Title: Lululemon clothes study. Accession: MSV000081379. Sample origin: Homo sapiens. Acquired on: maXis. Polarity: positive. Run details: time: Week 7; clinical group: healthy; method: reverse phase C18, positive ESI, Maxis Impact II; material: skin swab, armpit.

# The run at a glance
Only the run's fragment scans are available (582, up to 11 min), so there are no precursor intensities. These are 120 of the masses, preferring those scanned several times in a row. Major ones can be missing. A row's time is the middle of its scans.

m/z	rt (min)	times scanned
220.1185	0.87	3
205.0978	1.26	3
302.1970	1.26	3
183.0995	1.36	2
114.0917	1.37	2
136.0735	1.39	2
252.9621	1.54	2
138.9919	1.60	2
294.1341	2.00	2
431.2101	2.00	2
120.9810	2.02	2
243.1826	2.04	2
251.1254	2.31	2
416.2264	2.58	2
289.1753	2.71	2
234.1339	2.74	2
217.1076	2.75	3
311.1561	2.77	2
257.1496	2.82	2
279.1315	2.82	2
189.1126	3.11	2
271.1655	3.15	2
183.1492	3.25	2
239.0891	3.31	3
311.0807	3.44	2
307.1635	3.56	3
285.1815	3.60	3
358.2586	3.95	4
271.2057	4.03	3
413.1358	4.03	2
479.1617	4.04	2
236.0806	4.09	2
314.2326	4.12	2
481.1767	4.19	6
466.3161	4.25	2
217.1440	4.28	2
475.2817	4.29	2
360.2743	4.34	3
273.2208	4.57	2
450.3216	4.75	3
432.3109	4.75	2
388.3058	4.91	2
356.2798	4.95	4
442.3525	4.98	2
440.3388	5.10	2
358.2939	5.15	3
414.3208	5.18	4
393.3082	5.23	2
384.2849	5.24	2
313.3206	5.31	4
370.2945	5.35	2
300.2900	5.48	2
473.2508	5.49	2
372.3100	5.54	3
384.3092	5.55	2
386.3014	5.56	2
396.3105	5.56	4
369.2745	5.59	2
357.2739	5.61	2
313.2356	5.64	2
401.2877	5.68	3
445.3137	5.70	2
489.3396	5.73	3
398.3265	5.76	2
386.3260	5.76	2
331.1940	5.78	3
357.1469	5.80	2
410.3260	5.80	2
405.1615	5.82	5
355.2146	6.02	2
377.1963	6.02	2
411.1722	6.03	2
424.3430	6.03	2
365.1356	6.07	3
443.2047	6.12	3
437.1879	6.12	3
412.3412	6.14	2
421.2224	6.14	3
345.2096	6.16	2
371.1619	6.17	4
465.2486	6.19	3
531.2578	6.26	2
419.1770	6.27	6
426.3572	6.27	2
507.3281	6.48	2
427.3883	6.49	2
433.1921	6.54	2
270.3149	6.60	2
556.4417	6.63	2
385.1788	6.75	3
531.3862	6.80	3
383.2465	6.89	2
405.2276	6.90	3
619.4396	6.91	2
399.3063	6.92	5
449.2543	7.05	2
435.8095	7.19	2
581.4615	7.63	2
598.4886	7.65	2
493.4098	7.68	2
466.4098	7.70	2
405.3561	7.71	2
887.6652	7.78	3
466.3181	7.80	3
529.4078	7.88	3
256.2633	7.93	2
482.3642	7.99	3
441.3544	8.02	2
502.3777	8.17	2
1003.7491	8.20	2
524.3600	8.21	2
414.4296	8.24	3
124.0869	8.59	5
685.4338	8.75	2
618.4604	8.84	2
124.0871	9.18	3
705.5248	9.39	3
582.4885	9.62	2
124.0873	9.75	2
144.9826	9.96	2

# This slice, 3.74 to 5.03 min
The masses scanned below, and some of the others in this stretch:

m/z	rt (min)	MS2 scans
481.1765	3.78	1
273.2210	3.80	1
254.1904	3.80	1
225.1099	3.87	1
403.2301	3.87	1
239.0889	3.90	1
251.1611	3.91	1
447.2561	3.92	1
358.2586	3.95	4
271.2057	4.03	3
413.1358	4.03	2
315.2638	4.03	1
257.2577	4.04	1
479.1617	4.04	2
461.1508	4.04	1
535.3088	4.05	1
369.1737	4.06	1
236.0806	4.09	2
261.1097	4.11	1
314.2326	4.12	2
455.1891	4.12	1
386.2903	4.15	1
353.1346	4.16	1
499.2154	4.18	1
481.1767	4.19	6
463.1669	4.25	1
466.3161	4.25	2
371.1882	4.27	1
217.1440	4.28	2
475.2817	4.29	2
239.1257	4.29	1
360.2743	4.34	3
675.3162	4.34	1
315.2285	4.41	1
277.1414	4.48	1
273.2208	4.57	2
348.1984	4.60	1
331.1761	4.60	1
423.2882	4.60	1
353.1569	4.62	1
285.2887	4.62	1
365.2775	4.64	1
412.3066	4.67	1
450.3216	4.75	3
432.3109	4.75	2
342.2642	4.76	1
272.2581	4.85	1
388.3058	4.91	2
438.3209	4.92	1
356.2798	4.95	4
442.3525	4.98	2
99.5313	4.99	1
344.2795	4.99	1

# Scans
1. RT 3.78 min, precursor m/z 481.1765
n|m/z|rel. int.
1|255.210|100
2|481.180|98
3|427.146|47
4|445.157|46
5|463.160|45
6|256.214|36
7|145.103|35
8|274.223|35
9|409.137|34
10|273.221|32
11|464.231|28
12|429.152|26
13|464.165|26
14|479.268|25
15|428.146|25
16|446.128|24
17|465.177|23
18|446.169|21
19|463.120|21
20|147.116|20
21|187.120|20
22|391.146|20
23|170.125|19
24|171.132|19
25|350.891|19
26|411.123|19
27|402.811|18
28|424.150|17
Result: Precursor loses 2 H2O to 445.157, 3 H2O to 427.146.

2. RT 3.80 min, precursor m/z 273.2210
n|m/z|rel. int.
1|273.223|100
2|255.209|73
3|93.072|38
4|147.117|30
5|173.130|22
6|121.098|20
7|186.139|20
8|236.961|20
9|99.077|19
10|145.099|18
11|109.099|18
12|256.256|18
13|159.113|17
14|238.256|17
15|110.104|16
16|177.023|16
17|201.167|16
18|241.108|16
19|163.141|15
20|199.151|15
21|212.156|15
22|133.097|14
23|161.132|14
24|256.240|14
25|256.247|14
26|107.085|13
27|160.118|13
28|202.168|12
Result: Ion formula C19H29O+; adduct and structure open.

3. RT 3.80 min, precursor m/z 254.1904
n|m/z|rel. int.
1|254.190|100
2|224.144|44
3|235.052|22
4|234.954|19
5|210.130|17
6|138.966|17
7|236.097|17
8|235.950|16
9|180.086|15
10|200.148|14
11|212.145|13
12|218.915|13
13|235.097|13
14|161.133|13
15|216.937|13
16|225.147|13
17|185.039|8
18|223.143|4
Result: Tentative composition C18H24N+. A better scan would help confirm this.

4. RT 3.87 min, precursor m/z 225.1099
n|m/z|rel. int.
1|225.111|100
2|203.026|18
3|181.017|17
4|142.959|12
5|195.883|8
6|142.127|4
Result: Ion formula C10H18NaO4+; adduct and structure open. Another ion of the same compound would help confirm this.

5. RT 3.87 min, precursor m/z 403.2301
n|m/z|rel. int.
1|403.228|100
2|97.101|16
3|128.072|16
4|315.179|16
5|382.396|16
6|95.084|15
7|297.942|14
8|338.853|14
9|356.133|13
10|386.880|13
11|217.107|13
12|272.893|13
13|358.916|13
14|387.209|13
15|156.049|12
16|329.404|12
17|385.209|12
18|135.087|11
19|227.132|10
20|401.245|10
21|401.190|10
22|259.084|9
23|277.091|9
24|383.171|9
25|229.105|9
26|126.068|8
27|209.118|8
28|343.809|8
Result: Fragments with one fitting formula: 128.072 C6H10NO2+, 97.101 C7H13+.

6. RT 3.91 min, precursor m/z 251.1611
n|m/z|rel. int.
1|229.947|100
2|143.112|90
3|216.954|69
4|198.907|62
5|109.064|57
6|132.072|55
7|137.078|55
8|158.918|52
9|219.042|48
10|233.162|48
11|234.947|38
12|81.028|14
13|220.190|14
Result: Tentative composition C15H23O3+. A better scan would help confirm this.

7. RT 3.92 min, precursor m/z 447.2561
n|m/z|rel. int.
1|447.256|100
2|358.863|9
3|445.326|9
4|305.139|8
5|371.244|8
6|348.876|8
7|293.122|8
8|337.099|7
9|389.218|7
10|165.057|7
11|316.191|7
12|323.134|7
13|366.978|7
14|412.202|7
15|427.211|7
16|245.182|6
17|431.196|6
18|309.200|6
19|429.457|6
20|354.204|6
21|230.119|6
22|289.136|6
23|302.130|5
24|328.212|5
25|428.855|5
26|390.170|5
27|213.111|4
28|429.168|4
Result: Tentative composition C21H39N2O6S+. A better scan would help confirm this.

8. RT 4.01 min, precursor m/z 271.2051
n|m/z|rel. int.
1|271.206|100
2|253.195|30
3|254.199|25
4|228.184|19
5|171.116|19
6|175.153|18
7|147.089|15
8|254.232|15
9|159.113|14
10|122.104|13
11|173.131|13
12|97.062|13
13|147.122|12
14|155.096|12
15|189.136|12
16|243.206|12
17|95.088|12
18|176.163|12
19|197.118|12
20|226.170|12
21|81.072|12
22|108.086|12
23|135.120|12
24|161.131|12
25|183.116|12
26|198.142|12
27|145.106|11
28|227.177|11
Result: Ion formula C19H27O+; adduct and structure open. Much of the strong signal is not assigned to this ion.

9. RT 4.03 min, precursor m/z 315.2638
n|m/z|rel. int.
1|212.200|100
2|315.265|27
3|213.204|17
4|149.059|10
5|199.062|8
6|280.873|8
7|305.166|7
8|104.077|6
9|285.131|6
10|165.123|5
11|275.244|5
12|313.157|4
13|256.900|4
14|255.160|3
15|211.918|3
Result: Ion formula C17H35N2O3+; adduct and structure open. A better scan would help confirm this. (p = 0.97).
Ranked candidates for C17H34N2O3 [M+H]+:
2-[3-(decanoylamino)propyl-dimethylazaniumyl]acetate, CCCCCCCCCC(=O)NCCC[N+](C)(C)CC(=O)[O-]: 48%
other: 52%
Peak formulas, by exact mass:
315.265: C17H35N2O3+ (precursor)
212.200: C13H26NO+
165.123: C6H17N2O3+
149.059: C9H9O2+

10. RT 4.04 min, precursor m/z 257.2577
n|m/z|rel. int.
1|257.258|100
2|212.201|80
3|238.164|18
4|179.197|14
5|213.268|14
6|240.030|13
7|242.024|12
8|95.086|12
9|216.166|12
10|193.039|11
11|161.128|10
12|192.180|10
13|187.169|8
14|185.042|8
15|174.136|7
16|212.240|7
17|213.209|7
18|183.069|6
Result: Tentative composition C15H33N2O+. A better scan would help confirm this.

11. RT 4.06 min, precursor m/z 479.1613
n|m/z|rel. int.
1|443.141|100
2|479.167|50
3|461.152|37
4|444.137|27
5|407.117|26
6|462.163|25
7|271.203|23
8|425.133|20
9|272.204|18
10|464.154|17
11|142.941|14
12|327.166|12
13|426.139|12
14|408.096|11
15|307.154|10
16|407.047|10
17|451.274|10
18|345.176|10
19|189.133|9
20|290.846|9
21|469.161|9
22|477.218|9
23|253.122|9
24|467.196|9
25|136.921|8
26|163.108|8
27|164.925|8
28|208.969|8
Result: Candidate ion formulas, none certain: C24H28N2NaO5S+ 0.24; C23H29Cl2N4O3+ 0.10. Precursor loses H2O to 461.152, 2 H2O to 443.141, 3 H2O to 425.133.

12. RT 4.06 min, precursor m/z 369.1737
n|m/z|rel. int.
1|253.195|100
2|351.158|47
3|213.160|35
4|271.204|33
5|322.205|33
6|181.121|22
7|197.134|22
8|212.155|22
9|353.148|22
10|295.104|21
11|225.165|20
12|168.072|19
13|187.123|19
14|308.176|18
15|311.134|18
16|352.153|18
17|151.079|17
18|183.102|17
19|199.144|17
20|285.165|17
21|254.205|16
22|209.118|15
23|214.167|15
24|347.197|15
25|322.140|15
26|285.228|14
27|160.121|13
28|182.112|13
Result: Ion C19H29O5S+, likely [M+H]+ of C19H28O5S; structure open.

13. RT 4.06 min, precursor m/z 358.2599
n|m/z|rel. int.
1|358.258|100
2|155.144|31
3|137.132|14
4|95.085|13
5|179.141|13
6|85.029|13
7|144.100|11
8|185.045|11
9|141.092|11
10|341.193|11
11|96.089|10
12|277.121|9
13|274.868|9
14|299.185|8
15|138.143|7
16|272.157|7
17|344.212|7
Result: CAR 12:1;O, C19H35NO5, [M+H]+; acylcarnitine by its class-specific fragments.
Peak formulas, by exact mass:
358.258: C19H36NO5+ (precursor)
299.185: C16H27O5+ (C3H9N lost)
185.045: C8H9O5+
155.144: C10H19O+
144.100: C7H14NO2+
141.092: C8H13O2+
137.132: C10H17+
95.085: C7H11+
85.029: C4H5O2+

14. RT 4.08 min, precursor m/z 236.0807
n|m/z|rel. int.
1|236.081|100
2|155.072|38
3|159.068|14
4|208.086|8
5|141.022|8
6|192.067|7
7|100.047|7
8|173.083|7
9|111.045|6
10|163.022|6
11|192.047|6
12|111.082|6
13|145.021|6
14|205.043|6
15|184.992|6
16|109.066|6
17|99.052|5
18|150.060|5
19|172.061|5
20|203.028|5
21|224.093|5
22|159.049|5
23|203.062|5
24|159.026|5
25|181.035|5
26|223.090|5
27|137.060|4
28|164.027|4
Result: Candidate ion formulas, none certain: C12H15NO2P+ 0.10. Precursor loses CO to 208.086.

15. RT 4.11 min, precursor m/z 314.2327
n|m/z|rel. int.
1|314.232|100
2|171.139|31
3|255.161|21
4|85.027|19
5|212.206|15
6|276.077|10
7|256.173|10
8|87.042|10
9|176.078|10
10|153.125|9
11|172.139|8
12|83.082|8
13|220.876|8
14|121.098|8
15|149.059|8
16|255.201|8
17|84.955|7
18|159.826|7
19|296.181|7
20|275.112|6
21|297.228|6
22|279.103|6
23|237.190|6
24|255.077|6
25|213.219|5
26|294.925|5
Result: Tentative composition C17H32NO4+.

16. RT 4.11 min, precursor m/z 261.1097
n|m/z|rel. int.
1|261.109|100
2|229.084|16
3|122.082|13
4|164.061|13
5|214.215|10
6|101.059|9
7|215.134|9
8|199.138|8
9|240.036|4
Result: Tentative composition C13H18NaO4+. Another ion of the same compound would help confirm this.

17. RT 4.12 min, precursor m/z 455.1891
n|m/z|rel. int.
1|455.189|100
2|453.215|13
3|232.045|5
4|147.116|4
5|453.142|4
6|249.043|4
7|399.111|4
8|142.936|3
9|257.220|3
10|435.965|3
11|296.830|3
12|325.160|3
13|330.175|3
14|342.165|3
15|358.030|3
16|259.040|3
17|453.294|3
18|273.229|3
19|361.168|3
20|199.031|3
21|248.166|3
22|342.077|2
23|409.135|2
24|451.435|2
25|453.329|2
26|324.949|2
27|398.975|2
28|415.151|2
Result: Ion formula C20H32NaO10+; adduct and structure open. Another ion of the same compound would help confirm this.

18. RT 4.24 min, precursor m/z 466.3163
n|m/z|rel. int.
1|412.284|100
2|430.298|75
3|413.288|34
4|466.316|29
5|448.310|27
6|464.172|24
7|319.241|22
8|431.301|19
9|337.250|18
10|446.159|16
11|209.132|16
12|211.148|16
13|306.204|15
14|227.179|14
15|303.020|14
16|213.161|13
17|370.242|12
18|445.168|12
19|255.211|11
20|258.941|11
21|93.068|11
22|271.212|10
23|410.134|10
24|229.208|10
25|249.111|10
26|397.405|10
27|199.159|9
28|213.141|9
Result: Ion formula C26H44NO6+; adduct and structure open. (p = 0.99). Likely class: Steroids and steroid derivatives.
Peak formulas, by exact mass:
466.316: C26H44NO6+ (precursor)
448.310: C26H42NO5+ (H2O lost)
430.298: C26H40NO4+ (2 H2O lost)
412.284: C26H38NO3+ (3 H2O lost)
370.242: C23H32NO3+
337.250: C24H33O+
319.241: C24H31+
255.211: C19H27+
249.111: C14H17O4+
227.179: C17H23+
211.148: C16H19+
209.132: C16H17+

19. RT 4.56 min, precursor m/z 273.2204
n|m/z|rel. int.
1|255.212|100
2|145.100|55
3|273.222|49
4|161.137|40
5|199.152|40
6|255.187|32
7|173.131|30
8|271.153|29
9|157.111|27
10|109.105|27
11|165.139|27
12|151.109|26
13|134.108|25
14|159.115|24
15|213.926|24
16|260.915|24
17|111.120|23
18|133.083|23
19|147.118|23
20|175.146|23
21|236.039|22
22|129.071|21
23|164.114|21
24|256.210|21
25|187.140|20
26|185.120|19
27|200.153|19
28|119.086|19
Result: Ion formula C19H29O+; adduct and structure open. Much of the strong signal is not assigned to this ion.

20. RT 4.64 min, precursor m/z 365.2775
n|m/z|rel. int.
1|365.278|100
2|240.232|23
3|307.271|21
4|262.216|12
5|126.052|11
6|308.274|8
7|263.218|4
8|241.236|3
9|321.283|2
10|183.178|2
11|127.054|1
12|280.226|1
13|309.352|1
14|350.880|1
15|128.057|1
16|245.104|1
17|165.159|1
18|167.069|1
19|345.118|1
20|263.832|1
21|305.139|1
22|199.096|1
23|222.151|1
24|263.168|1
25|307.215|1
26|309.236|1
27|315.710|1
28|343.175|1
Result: [M+Na]+ of C19H38N2O3: Lauramidopropyl betaine, CCCCCCCCCCCC(=O)NCCC[N+](C)(C)CC(=O)[O-], or an isomer much like it. (p = 0.93).
Peak formulas, by exact mass:
365.278: C19H38N2NaO3+ (precursor)
240.232: C15H30NO+
126.052: C4H9NNaO2+

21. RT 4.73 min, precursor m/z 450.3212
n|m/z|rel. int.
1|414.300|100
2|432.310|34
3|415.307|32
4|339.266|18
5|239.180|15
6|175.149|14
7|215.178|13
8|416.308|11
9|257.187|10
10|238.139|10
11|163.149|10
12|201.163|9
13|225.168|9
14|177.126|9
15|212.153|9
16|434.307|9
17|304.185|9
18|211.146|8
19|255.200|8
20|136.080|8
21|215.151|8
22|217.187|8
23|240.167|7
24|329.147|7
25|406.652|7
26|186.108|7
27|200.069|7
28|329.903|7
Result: [M+H]+ of C26H43NO5: Glycoursodeoxycholic acid, CC(CCC(=O)NCC(=O)O)C1CCC2C3C(O)CC4CC(O)CCC4(C)C3CCC12C, or an isomer much like it. (p = 0.97). Likely class: Steroids and steroid derivatives.
Ranked candidates for C26H43NO5 [M+H]+:
Glycoursodeoxycholic acid, CC(CCC(=O)NCC(=O)O)C1CCC2C3C(O)CC4CC(O)CCC4(C)C3CCC12C: 16%
glycodeoxycholic acid, CC(CCC(=O)NCC(=O)O)C1CCC2C3CCC4CC(O)CCC4(C)C3CC(O)C12C: 13%
Glycohyodeoxycholic acid, CC(CCC(=O)NCC(=O)O)C1CCC2C3CC(O)C4CC(O)CCC4(C)C3CCC12C: 9%
other: 62%
Peak formulas, by exact mass:
432.310: C26H42NO4+ (H2O lost)
414.300: C26H40NO3+ (2 H2O lost)
339.266: C24H35O+
239.180: C18H23+
215.178: C16H23+
211.146: C16H19+
201.163: C15H21+
200.069: C12H10NO2+
177.126: C12H17O+
175.149: C13H19+
163.149: C12H19+

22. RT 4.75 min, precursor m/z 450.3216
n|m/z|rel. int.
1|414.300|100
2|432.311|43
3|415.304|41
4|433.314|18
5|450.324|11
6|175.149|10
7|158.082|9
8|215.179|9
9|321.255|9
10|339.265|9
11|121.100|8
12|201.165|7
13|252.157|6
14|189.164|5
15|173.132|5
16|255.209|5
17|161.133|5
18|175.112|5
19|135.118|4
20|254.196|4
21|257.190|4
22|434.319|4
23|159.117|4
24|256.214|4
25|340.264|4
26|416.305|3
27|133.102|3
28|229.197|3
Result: Tentative: Glycoursodeoxycholic acid (C26H43NO5, [M+H]+), CC(CCC(=O)NCC(=O)O)C1CCC2C3C(O)CC4CC(O)CCC4(C)C3CCC12C, or a close isomer.
Peak formulas, by exact mass:
450.324: C26H44NO5+ (precursor)
432.311: C26H42NO4+ (H2O lost)
414.300: C26H40NO3+ (2 H2O lost)
339.265: C24H35O+
321.255: C24H33+
257.190: C18H25O+
252.157: C14H22NO3+
229.197: C17H25+
215.179: C16H23+
201.165: C15H21+
189.164: C14H21+
175.149: C13H19+
173.132: C13H17+
161.133: C12H17+
158.082: C7H12NO3+
135.118: C10H15+
121.100: C9H13+

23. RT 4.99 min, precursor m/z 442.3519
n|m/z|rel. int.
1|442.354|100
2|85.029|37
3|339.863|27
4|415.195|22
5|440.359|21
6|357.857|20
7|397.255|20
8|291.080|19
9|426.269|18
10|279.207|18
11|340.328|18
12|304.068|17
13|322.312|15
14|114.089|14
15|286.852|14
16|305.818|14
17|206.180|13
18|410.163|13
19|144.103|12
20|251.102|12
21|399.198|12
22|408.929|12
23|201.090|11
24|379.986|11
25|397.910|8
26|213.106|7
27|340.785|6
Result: Fragments are those of a acylcarnitine. Mass fits CAR 18:1;O, C25H47NO5, as [M+H]+. Only the carbons, unsaturation and extra oxygens of the chain are known.
Peak formulas, by exact mass:
442.354: C25H48NO5+ (precursor)
322.312: C21H40NO+
201.090: C13H13O2+
144.103: C7H14NO2+
85.029: C4H5O2+

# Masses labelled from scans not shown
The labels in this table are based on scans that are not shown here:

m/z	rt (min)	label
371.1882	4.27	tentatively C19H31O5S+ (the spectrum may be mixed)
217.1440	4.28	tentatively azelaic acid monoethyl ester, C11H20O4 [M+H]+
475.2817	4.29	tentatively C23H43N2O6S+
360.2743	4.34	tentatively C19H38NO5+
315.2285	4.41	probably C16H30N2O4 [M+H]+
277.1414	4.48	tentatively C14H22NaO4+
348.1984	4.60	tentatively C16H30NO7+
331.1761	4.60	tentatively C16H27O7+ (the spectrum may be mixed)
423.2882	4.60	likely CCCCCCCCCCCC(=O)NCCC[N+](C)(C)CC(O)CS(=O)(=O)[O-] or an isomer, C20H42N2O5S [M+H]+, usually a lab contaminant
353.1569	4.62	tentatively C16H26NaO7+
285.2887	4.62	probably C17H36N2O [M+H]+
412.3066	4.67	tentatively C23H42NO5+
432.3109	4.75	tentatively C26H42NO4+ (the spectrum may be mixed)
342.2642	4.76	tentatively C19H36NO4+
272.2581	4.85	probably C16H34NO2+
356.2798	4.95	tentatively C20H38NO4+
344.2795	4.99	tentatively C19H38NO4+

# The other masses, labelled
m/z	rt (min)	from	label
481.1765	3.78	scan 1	not assigned
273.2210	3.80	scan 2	probably C19H29O+
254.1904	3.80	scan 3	tentatively C18H24N+
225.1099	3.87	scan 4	probably C10H18NaO4+
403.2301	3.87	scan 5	not assigned
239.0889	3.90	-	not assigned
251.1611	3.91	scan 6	tentatively C15H23O3+
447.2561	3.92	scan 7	tentatively C21H39N2O6S+
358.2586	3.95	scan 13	CAR 12:1;O, C19H35NO5 [M+H]+
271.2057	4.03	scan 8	probably C19H27O+ (the spectrum may be mixed)
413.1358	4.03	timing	probably [M+2Na-H]+ of the molecule that gives 369.1737 (C19H28O5S)
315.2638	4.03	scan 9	probably C17H35N2O3+
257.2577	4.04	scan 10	tentatively C15H33N2O+
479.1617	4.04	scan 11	not assigned
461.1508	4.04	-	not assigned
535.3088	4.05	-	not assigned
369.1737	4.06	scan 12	probably C19H28O5S [M+H]+
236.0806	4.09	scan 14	not assigned
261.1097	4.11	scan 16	tentatively C13H18NaO4+
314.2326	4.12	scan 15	tentatively C17H32NO4+
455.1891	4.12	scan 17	probably C20H32NaO10+
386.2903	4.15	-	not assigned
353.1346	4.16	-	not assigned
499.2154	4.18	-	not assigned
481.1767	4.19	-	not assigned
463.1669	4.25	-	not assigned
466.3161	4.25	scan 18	C26H44NO6+
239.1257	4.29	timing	probably [M+Na]+ of the molecule that gives 217.1440 (tentatively azelaic acid monoethyl ester)
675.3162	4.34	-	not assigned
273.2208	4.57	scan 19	probably C19H29O+ (the spectrum may be mixed)
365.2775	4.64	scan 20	Lauramidopropyl betaine or an isomer, C19H38N2O3 [M+Na]+, usually a lab contaminant
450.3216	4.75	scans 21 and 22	Glycoursodeoxycholic acid or an isomer, C26H43NO5 [M+H]+
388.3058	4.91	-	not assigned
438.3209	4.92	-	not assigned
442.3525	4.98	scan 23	CAR 18:1;O, C25H47NO5 [M+H]+
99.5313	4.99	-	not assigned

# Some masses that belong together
- At 4.06 min, 2 masses probably come from one molecule, C19H28O5S: 369.1737 [M+H]+ and 413.1358 [M+2Na-H]+.
- At 4.28 min, 2 masses probably come from one molecule, tentatively azelaic acid monoethyl ester (C11H20O4): 217.1440 [M+H]+ and 239.1257 [M+Na]+.